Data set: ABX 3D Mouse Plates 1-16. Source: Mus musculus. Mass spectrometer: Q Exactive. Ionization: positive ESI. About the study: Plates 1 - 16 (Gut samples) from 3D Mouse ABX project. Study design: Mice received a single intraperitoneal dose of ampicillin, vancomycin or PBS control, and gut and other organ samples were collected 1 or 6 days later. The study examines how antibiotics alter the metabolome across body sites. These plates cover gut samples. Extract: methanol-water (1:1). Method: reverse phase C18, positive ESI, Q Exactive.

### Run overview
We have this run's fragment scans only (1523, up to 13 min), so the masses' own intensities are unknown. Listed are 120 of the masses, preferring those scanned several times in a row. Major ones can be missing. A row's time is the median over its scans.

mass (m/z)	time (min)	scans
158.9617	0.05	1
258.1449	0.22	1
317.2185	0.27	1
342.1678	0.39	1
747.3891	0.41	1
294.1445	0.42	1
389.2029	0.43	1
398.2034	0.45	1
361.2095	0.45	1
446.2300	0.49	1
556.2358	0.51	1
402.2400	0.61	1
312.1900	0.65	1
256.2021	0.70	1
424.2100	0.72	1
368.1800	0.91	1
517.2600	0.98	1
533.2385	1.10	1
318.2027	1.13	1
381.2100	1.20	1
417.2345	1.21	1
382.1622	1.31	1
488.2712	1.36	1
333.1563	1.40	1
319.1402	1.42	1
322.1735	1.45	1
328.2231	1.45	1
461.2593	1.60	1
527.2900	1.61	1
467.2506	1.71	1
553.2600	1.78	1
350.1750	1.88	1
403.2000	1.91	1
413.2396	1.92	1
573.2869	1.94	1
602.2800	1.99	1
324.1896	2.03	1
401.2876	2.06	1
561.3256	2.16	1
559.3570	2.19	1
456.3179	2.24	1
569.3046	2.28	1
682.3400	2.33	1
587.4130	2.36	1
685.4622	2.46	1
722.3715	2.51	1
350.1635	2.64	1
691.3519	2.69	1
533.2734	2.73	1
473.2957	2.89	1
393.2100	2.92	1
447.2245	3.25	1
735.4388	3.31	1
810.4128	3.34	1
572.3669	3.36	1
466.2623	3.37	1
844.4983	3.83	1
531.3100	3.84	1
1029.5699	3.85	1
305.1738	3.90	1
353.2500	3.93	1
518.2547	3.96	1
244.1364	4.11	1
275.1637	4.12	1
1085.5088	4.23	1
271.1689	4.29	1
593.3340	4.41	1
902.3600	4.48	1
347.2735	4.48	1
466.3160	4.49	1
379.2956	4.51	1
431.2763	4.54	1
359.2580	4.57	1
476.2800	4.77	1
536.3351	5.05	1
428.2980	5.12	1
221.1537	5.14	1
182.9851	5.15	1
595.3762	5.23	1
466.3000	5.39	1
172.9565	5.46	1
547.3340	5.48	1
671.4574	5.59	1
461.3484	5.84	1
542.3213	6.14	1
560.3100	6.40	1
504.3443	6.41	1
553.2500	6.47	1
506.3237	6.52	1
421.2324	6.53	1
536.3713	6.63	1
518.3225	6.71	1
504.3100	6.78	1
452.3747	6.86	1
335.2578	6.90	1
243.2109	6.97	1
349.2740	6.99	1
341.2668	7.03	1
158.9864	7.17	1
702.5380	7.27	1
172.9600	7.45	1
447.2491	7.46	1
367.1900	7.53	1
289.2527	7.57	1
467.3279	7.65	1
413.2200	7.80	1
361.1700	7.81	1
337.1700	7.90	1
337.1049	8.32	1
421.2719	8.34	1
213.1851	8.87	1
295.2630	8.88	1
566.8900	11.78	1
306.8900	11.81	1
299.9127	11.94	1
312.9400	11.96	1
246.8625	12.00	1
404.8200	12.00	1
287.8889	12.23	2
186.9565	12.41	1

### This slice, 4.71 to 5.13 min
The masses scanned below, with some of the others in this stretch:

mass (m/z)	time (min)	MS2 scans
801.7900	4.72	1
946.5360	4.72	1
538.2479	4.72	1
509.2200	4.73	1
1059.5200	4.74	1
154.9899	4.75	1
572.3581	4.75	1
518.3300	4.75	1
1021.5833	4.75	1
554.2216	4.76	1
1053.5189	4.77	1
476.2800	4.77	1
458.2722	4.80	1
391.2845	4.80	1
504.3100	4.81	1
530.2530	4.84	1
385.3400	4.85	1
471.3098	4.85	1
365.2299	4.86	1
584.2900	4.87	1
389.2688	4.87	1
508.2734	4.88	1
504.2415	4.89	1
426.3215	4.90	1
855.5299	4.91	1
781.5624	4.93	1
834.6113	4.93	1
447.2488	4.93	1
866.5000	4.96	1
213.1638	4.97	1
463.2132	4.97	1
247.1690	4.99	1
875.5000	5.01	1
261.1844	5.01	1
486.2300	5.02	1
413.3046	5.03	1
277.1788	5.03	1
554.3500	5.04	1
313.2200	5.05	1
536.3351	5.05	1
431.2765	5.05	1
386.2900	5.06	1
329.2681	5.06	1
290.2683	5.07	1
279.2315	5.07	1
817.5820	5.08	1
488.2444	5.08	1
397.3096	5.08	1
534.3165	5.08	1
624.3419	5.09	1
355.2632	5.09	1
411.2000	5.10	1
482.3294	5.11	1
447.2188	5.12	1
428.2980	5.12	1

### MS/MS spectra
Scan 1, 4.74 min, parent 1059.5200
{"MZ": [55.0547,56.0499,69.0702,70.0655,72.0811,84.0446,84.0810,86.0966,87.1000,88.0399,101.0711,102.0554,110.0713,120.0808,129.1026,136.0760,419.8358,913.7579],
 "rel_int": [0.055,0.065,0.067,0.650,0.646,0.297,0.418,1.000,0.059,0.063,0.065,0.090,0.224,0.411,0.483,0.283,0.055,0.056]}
Fragments with one fitting formula: 136.0760 C8H10NO+, 120.0808 C8H10N+, 110.0713 C5H8N3+, 102.0554 C4H8NO2+, 101.0711 C4H9N2O+, 88.0399 C3H6NO2+, 86.0966 C5H12N+, 84.0810 C5H10N+, 84.0446 C4H6NO+, 72.0811 C4H10N+, 70.0655 C4H8N+, 69.0702 C5H9+, 56.0499 C3H6N+, 55.0547 C4H7+. Possible markers: 136.0760 (tyrosine immonium), 120.0808 (phenylalanine immonium), 110.0713 (histidine immonium).

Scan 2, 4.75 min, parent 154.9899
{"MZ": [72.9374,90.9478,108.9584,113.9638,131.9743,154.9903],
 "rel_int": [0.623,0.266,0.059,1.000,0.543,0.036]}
Reads as inorganic or metal-containing ion.

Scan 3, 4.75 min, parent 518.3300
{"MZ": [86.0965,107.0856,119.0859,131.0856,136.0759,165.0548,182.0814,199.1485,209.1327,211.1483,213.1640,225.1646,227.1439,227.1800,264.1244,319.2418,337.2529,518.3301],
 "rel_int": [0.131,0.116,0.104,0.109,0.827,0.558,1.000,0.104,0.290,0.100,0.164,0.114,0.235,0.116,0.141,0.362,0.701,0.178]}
Ion formula probably C33H44NO4+. Likely class: Steroids and steroid derivatives.
Assigned peaks:
  86.0965: C5H12N+
  107.0856: C8H11+
  119.0859: C9H11+
  131.0856: C10H11+
  136.0759: C8H10NO+
  165.0548: C9H9O3+
  182.0814: C9H12NO3+
  199.1485: C15H19+
  209.1327: C16H17+
  211.1483: C16H19+
  213.1640: C16H21+
  225.1646: C17H21+
  227.1439: C16H19O+
  227.1800: C17H23+
  264.1244: C14H18NO4+
  319.2418: C24H31+
  337.2529: C24H33O+
  518.3301: precursor

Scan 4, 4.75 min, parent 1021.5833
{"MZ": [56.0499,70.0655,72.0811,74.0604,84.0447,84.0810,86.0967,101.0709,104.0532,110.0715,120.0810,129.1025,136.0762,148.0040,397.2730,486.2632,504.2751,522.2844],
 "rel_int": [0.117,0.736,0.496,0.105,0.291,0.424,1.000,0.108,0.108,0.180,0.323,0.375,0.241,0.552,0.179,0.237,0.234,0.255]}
Ion formula C52H90N2NaO12S2+; adduct and structure open. Likely class: Steroids and steroid derivatives.
Assigned peaks:
  56.0499: C3H6N+
  70.0655: C4H8N+
  72.0811: C4H10N+
  74.0604: C3H8NO+
  84.0447: C4H6NO+
  84.0810: C5H10N+
  86.0967: C5H12N+
  101.0709: C4H9N2O+
  104.0532: C4H10NS+
  120.0810: C8H10N+
  136.0762: C8H10NO+

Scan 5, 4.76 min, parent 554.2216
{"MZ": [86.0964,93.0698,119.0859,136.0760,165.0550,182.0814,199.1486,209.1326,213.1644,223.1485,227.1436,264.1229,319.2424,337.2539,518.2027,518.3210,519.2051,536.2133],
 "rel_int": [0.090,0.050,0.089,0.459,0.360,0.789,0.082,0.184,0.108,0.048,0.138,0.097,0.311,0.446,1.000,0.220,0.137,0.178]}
Ranked ion formulas (unconfirmed): C26H36NO12+, score 0.66; C30H36NO7S+, score 0.11. Under C26H36NO12+: fragments: 536.2133 C26H34NO11+, 518.2027 C26H32NO10+, 264.1229 C14H18NO4+, 227.1436 C16H19O+, 223.1485 C17H19+, 213.1644 C16H21+, 209.1326 C16H17+, 199.1486 C15H19+, 182.0814 C9H12NO3+, 165.0550 C9H9O3+, 136.0760 C8H10NO+, 119.0859 C9H11+, 93.0698 C7H9+, 86.0964 C5H12N+. Mass differences fit H2O to 536.2133, 2 H2O to 518.2027.

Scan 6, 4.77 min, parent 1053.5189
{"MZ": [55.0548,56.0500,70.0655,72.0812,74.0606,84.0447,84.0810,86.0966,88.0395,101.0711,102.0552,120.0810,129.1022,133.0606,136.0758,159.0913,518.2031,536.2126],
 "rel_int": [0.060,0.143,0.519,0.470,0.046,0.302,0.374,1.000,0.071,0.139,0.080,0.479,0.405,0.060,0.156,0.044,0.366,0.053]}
Fragments with one fitting formula: 136.0758 C8H10NO+, 120.0810 C8H10N+, 102.0552 C4H8NO2+, 101.0711 C4H9N2O+, 88.0395 C3H6NO2+, 86.0966 C5H12N+, 84.0810 C5H10N+, 84.0447 C4H6NO+, 72.0812 C4H10N+, 70.0655 C4H8N+, 56.0500 C3H6N+, 55.0548 C4H7+. Possible markers: 136.0758 (tyrosine immonium), 120.0810 (phenylalanine immonium), 86.0966 (leucine or isoleucine immonium).

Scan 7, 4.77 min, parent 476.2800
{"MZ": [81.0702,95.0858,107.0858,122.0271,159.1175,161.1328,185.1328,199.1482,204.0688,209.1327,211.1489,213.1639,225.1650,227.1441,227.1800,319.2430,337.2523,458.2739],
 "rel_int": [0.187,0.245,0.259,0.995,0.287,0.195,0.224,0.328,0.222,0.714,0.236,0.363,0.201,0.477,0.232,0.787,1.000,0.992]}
Fragments with one fitting formula: 161.1328 C12H17+, 159.1175 C12H15+, 107.0858 C8H11+, 95.0858 C7H11+, 81.0702 C6H9+.

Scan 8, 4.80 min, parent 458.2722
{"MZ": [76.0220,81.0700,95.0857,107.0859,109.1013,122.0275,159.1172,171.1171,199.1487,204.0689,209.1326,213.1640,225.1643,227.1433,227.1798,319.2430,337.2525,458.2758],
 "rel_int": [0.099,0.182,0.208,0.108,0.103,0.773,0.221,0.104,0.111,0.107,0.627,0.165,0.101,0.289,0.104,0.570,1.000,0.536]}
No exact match. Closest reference: Cys-CA, CC(CCC(=O)NC(CS)C(=O)O)C1CCC2C3C(O)CC4CC(O)CCC4(C)C3CC(O)C12C ([M+H-2H2O]+ 476.2829), shifted by -18.0106 (-H2O). Ion formula C27H40NO3S+. Treat the relationship as a lead only.
Assigned peaks:
  107.0859: C8H11+
  122.0275: C3H8NO2S+
  159.1172: C12H15+
  171.1171: C13H15+
  199.1487: C15H19+
  204.0689: C8H14NO3S+
  209.1326: C16H17+
  213.1640: C16H21+
  225.1643: C17H21+
  227.1433: C16H19O+
  227.1798: C17H23+
  319.2430: C24H31+
  337.2525: C24H33O+
  458.2758: precursor

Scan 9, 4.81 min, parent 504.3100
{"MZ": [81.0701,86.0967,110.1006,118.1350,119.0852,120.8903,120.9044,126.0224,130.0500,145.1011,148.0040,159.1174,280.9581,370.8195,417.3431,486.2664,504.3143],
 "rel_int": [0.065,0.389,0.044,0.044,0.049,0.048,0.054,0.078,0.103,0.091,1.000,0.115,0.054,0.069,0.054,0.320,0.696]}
Fragments with one fitting formula: 159.1174 C12H15+, 145.1011 C11H13+, 130.0500 C5H8NO3+, 86.0967 C5H12N+, 81.0701 C6H9+. Possible markers: 86.0967 (leucine or isoleucine immonium).

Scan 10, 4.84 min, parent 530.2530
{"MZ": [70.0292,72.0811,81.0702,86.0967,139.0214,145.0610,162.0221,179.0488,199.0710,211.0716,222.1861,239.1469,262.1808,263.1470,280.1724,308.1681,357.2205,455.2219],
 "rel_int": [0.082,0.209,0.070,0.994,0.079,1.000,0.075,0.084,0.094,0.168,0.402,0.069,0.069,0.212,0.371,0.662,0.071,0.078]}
Ion formula probably C27H41NNaO6S+. Another ion of the same compound would help confirm this.
Assigned peaks:
  70.0292: C3H4NO+
  72.0811: C4H10N+
  81.0702: C6H9+
  86.0967: C5H12N+
  139.0214: C7H7OS+
  162.0221: C5H8NO3S+
  179.0488: C13H7O+
  222.1861: C14H24NO+
  239.1469: C14H23OS+
  262.1808: C16H24NO2+
  263.1470: C16H23OS+
  280.1724: C16H26NOS+
  308.1681: C17H26NO2S+
  455.2219: C25H36NaO4S+

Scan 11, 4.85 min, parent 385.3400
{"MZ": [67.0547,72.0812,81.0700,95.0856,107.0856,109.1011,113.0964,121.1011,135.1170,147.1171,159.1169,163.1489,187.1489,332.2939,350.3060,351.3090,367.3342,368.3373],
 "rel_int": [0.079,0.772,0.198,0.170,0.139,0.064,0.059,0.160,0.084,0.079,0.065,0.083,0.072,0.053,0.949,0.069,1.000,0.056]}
Likely formula C22H44N2O3 ([M+H]+, ion C22H45N2O3+).
Assigned peaks:
  67.0547: C5H7+
  72.0812: C4H10N+
  81.0700: C6H9+
  95.0856: C7H11+
  107.0856: C8H11+
  109.1011: C8H13+
  113.0964: C7H13O+
  121.1011: C9H13+
  135.1170: C10H15+
  147.1171: C11H15+
  159.1169: C12H15+
  163.1489: C12H19+
  187.1489: C14H19+
  332.2939: C22H38NO+
  350.3060: C22H40NO2+

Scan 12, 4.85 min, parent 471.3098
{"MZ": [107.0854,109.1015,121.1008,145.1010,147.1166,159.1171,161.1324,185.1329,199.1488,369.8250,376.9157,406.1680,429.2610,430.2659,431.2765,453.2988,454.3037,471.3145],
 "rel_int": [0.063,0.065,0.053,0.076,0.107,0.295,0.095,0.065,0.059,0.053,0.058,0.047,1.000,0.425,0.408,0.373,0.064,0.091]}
Ion formula probably C29H43O5+. This scan alone may not settle the call.

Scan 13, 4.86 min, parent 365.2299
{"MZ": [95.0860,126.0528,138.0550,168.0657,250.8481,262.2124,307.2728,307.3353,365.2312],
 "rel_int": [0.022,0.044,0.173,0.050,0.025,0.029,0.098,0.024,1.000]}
Ion formula probably C19H34NaO5+. Another ion of the same compound would help confirm this.

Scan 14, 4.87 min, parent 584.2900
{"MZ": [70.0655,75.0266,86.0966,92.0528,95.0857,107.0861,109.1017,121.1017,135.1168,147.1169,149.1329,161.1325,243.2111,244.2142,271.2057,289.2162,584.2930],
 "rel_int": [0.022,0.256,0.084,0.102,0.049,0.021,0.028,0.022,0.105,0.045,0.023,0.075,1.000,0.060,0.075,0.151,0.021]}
Ranked ion formulas (unconfirmed): C29H46NO9S+, score 0.52. Under C29H46NO9S+: assigned ions: 289.2162 C19H29O2+, 271.2057 C19H27O+, 243.2111 C18H27+, 161.1325 C12H17+, 147.1169 C11H15+, 135.1168 C10H15+, 95.0857 C7H11+, 92.0528 C3H10NS+, 86.0966 C5H12N+, 75.0266 C3H7S+.

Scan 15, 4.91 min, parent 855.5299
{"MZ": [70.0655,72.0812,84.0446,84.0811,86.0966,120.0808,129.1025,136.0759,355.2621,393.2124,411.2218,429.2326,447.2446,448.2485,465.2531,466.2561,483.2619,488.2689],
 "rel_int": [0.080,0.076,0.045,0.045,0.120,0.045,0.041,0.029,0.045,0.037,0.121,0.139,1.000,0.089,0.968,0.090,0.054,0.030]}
Fragments with one fitting formula: 86.0966 C5H12N+, 72.0812 C4H10N+, 70.0655 C4H8N+.

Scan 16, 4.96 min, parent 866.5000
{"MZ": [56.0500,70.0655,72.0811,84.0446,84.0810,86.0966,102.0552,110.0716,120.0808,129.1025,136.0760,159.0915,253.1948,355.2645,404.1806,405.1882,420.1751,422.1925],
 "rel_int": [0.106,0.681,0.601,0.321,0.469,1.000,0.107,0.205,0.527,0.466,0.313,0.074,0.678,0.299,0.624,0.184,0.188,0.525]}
Fragments with one fitting formula: 159.0915 C10H11N2+, 136.0760 C8H10NO+, 120.0808 C8H10N+, 110.0716 C5H8N3+, 102.0552 C4H8NO2+, 86.0966 C5H12N+, 84.0810 C5H10N+, 84.0446 C4H6NO+, 72.0811 C4H10N+, 70.0655 C4H8N+, 56.0500 C3H6N+. Possible markers: 136.0760 (tyrosine immonium), 120.0808 (phenylalanine immonium), 110.0716 (histidine immonium).

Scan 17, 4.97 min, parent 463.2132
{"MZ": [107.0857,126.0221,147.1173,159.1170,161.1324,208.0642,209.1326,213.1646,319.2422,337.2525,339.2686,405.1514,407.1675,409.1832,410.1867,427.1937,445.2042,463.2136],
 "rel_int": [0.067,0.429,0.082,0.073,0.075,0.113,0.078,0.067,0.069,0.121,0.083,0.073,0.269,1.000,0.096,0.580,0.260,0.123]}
Mass differences fit H2O to 445.2042, 2 H2O to 427.1937, 3 H2O to 409.1832. Fragments with one fitting formula: 161.1324 C12H17+, 159.1170 C12H15+, 147.1173 C11H15+, 107.0857 C8H11+.

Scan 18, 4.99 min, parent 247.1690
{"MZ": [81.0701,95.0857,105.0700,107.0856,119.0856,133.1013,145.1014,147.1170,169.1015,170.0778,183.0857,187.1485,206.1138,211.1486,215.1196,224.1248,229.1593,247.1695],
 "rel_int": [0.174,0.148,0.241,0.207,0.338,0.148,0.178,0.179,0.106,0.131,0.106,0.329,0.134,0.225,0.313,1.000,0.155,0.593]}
Ion formula C16H23O2+; adduct and structure open.
Assigned peaks:
  81.0701: C6H9+
  95.0857: C7H11+
  105.0700: C8H9+
  107.0856: C8H11+
  119.0856: C9H11+
  133.1013: C10H13+
  145.1014: C11H13+
  147.1170: C11H15+
  169.1015: C13H13+
  187.1485: C14H19+
  211.1486: C16H19+
  229.1593: C16H21O+
  247.1695: precursor

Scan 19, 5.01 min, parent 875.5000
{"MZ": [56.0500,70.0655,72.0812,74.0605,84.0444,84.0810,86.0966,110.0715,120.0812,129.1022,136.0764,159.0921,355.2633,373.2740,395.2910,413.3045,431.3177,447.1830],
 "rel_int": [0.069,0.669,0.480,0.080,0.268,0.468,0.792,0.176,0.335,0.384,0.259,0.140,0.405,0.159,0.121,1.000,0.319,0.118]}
Fragments with one fitting formula: 159.0921 C10H11N2+, 136.0764 C8H10NO+, 120.0812 C8H10N+, 110.0715 C5H8N3+, 86.0966 C5H12N+, 84.0810 C5H10N+, 84.0444 C4H6NO+, 74.0605 C3H8NO+, 72.0812 C4H10N+, 70.0655 C4H8N+, 56.0500 C3H6N+. Possible markers: 136.0764 (tyrosine immonium), 120.0812 (phenylalanine immonium), 110.0715 (histidine immonium).

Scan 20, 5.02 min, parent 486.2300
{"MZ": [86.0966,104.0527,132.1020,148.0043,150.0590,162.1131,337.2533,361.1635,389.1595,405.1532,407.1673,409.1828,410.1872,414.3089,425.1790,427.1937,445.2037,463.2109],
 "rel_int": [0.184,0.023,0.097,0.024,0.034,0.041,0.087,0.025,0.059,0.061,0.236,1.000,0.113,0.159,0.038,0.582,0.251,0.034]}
Ranked ion formulas (unconfirmed): C27H36NO5S+, score 0.11. Fragments with one fitting formula: 132.1020 C6H14NO2+, 86.0966 C5H12N+. Possible markers: 86.0966 (leucine or isoleucine immonium).

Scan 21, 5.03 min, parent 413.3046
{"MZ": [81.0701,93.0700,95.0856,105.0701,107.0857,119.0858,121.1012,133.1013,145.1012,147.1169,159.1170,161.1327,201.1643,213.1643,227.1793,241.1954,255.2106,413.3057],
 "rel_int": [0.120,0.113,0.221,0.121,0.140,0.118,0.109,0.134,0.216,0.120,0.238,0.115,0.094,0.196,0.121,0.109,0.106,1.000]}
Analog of Dehydroeburicoic acid (C=C(CCC(C(=O)O)C1CCC2(C)C3=CCC4C(C)(CCC(O)C4(C)C)C3=CCC12C)C(C)C); mass difference -56.0626, -C4H8. Likely C27H40O3, observed as [M+H]+. The scaffold is a hypothesis.
Assigned peaks:
  81.0701: C6H9+
  93.0700: C7H9+
  95.0856: C7H11+
  105.0701: C8H9+
  107.0857: C8H11+
  119.0858: C9H11+
  121.1012: C9H13+
  133.1013: C10H13+
  145.1012: C11H13+
  147.1169: C11H15+
  159.1170: C12H15+
  161.1327: C12H17+
  201.1643: C15H21+
  213.1643: C16H21+
  227.1793: C17H23+
  413.3057: precursor

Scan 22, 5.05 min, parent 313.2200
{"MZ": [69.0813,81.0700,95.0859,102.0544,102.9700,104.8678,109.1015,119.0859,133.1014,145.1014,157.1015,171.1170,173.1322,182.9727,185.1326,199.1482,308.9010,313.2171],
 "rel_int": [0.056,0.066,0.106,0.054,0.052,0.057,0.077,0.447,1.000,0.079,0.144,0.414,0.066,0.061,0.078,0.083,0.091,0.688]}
Ranked ion formulas (unconfirmed): C18H33O2S+, score 0.12. Fragments with one fitting formula: 109.1015 C8H13+, 102.0544 C4H8NO2+, 95.0859 C7H11+, 81.0700 C6H9+.

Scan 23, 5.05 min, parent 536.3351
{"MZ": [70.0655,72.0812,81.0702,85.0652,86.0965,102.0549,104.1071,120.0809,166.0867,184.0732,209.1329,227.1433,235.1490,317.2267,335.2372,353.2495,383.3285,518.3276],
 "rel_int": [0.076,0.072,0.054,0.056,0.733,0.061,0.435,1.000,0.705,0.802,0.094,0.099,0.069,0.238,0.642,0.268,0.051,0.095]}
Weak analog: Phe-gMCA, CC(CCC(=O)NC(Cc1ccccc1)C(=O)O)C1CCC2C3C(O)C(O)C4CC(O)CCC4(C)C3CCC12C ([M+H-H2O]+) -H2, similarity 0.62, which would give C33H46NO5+. Ranked ion formulas (unconfirmed): C33H46NO5+, score 0.42. Fragments with one fitting formula: 120.0809 C8H10N+, 104.1071 C5H14NO+, 102.0549 C4H8NO2+, 86.0965 C5H12N+, 85.0652 C5H9O+, 81.0702 C6H9+, 72.0812 C4H10N+, 70.0655 C4H8N+. Possible markers: 120.0809 (phenylalanine immonium), 104.1071 (choline).

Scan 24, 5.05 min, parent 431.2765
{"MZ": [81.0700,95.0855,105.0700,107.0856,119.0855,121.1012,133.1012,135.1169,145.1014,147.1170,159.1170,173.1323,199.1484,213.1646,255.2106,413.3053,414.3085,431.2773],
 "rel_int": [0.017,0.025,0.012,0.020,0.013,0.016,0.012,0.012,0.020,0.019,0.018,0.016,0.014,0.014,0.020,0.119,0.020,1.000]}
Likely formula C24H40O5 ([M+Na]+, ion C24H40NaO5+). Likely class: Steroids and steroid derivatives.
Chance of each structure for C24H40O5 [M+Na]+:
  0.14 cholic acid, CC(CCC(=O)O)C1CCC2C3C(O)CC4CC(O)CCC4(C)C3CC(O)C12C
  0.05 CC(C(=O)OCCO)C1CCC2C3C(O)CC4CC(O)CCC4(C)C3CCC12C
  0.04 3alpha,11beta,12beta-Trihydroxy-5beta-cholan-24-oic Acid, CC(CCC(=O)O)C1CCC2C3CCC4CC(O)CCC4(C)C3C(O)C(O)C12C
  0.04 6a,12a-Dihydroxylithocholic acid, CC(CCC(=O)O)C1CCC2C3CC(O)C4CC(O)CCC4(C)C3CC(O)C12C
  0.03 1,3,12-Trihydroxycholan-24-oic acid, CC(CCC(=O)O)C1CCC2C3CCC4CC(O)CC(O)C4(C)C3CC(O)C12C
  0.70 something else
Assigned peaks:
  81.0700: C6H9+
  95.0855: C7H11+
  105.0700: C8H9+
  107.0856: C8H11+
  119.0855: C9H11+
  121.1012: C9H13+
  133.1012: C10H13+
  135.1169: C10H15+
  145.1014: C11H13+
  147.1170: C11H15+
  159.1170: C12H15+
  173.1323: C13H17+
  199.1484: C15H19+
  213.1646: C16H21+
  255.2106: C19H27+
  431.2773: precursor

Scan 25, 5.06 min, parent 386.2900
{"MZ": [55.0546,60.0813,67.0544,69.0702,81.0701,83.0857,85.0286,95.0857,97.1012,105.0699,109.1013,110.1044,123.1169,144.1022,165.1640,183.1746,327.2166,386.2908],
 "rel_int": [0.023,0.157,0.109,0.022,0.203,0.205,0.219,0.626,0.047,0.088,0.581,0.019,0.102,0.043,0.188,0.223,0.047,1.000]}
Likely formula C21H39NO5 ([M+H]+, ion C21H40NO5+).
Assigned peaks:
  60.0813: C3H10N+
  67.0544: C5H7+
  81.0701: C6H9+
  83.0857: C6H11+
  85.0286: C4H5O2+
  95.0857: C7H11+
  97.1012: C7H13+
  105.0699: C8H9+
  109.1013: C8H13+
  123.1169: C9H15+
  144.1022: C7H14NO2+
  165.1640: C12H21+
  183.1746: C12H23O+
  327.2166: C18H31O5+
  386.2908: precursor

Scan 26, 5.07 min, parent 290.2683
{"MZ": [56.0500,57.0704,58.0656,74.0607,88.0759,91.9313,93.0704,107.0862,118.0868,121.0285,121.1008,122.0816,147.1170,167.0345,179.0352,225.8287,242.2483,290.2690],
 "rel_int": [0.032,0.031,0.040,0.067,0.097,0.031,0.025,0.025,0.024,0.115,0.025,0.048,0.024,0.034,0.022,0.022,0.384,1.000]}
Likely formula C16H35NO3 ([M+H]+, ion C16H36NO3+). Likely class: Organonitrogen compounds. This scan alone may not settle the call.
Chance of each structure for C16H35NO3 [M+H]+:
  0.40 N,N-bis(2-hydroxyethyl)dodecan-1-amine oxide, CCCCCCCCCCCC[N+]([O-])(CCO)CCO
  0.60 something else
Assigned peaks:
  56.0500: C3H6N+
  57.0704: C4H9+
  58.0656: C3H8N+
  74.0607: C3H8NO+
  88.0759: C4H10NO+
  93.0704: C7H9+
  107.0862: C8H11+
  118.0868: C5H12NO2+
  121.1008: C9H13+
  122.0816: C4H12NO3+
  147.1170: C11H15+
  242.2483: C15H32NO+
  290.2690: precursor

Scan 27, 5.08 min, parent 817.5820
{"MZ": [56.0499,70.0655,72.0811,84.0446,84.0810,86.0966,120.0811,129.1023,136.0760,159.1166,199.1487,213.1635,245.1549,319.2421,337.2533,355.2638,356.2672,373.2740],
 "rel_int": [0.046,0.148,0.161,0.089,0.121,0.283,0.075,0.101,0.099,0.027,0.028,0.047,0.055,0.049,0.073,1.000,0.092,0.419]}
Fragments with one fitting formula: 136.0760 C8H10NO+, 120.0811 C8H10N+, 86.0966 C5H12N+, 84.0810 C5H10N+, 84.0446 C4H6NO+, 72.0811 C4H10N+, 70.0655 C4H8N+. Possible markers: 86.0966 (leucine or isoleucine immonium).

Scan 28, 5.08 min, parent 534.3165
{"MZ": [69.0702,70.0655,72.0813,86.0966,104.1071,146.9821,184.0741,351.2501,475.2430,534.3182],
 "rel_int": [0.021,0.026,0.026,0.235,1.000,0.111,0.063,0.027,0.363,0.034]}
Tentatively the lipid LPC 16:0;O (C24H50NO8P, [M+Na]+).
Assigned peaks:
  86.0966: C5H12N+
  104.1071: C5H14NO+
  146.9821: C2H5NaO4P+
  475.2430: C21H41NaO8P+
  534.3182: precursor

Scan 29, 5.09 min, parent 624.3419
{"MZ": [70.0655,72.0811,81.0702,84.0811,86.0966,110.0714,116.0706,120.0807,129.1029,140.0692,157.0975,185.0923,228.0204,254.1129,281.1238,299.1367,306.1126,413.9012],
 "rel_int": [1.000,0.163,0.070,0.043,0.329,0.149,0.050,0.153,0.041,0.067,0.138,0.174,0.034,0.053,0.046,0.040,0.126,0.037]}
Fragments with one fitting formula: 157.0975 C7H13N2O2+, 120.0807 C8H10N+, 116.0706 C5H10NO2+, 110.0714 C5H8N3+, 86.0966 C5H12N+, 81.0702 C6H9+, 72.0811 C4H10N+, 70.0655 C4H8N+. Possible markers: 120.0807 (phenylalanine immonium), 86.0966 (leucine or isoleucine immonium), 70.0655 (proline immonium).

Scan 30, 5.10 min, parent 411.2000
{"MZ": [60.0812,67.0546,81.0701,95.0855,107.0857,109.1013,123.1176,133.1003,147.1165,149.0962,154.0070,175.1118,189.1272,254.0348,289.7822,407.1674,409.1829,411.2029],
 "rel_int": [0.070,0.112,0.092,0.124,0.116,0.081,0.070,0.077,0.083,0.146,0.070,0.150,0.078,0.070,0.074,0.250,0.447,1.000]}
Fragments with one fitting formula: 149.0962 C10H13O+, 147.1165 C11H15+, 123.1176 C9H15+, 109.1013 C8H13+, 107.0857 C8H11+, 95.0855 C7H11+, 81.0701 C6H9+, 67.0546 C5H7+, 60.0812 C3H10N+.

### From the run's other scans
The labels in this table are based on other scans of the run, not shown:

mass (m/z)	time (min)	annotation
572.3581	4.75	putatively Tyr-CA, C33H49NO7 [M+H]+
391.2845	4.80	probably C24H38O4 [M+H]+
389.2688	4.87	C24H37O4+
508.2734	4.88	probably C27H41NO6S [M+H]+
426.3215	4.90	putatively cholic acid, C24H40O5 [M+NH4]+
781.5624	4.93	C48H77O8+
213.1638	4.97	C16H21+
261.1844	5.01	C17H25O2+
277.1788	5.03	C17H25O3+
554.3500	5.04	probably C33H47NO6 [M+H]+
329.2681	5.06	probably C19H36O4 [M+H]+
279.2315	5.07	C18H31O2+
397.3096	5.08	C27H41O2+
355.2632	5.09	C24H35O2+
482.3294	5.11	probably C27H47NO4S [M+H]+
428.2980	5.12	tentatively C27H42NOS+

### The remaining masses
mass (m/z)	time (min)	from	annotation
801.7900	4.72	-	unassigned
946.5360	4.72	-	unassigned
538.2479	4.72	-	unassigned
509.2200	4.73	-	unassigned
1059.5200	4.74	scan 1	unassigned
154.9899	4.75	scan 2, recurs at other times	probably an inorganic or metal-containing ion (perhaps background, or a peak's tail)
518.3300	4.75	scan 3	tentatively C33H44NO4+
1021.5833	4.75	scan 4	C52H90N2NaO12S2+
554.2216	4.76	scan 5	unassigned
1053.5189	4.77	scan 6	unassigned
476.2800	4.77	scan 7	unassigned
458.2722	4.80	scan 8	C27H40NO3S+
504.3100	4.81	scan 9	unassigned
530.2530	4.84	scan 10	tentatively C27H41NNaO6S+
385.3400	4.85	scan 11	probably C22H44N2O3 [M+H]+
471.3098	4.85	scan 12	tentatively C29H43O5+
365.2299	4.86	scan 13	tentatively C19H34NaO5+
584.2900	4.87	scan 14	unassigned
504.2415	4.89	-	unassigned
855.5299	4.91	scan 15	unassigned
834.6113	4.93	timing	probably [2M+NH4]+ of the molecule that gives 426.3215 (putatively cholic acid)
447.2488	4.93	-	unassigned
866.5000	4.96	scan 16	unassigned
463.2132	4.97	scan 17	unassigned
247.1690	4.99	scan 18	C16H23O2+
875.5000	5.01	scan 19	unassigned
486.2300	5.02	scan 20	unassigned
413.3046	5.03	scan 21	probably C27H40O3 [M+H]+
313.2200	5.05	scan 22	unassigned
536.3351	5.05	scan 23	unassigned
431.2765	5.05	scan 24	probably C24H40O5 [M+Na]+
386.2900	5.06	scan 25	probably C21H39NO5 [M+H]+
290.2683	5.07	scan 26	probably C16H35NO3 [M+H]+
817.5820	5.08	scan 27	unassigned
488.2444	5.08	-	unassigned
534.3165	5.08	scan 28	tentatively LPC 16:0;O, C24H50NO8P [M+Na]+
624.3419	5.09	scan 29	unassigned
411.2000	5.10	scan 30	unassigned
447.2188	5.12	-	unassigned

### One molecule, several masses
- At 4.90 min, 2 masses probably come from one molecule, putatively cholic acid (C24H40O5): 426.3215 [M+NH4]+ and 834.6113 [2M+NH4]+.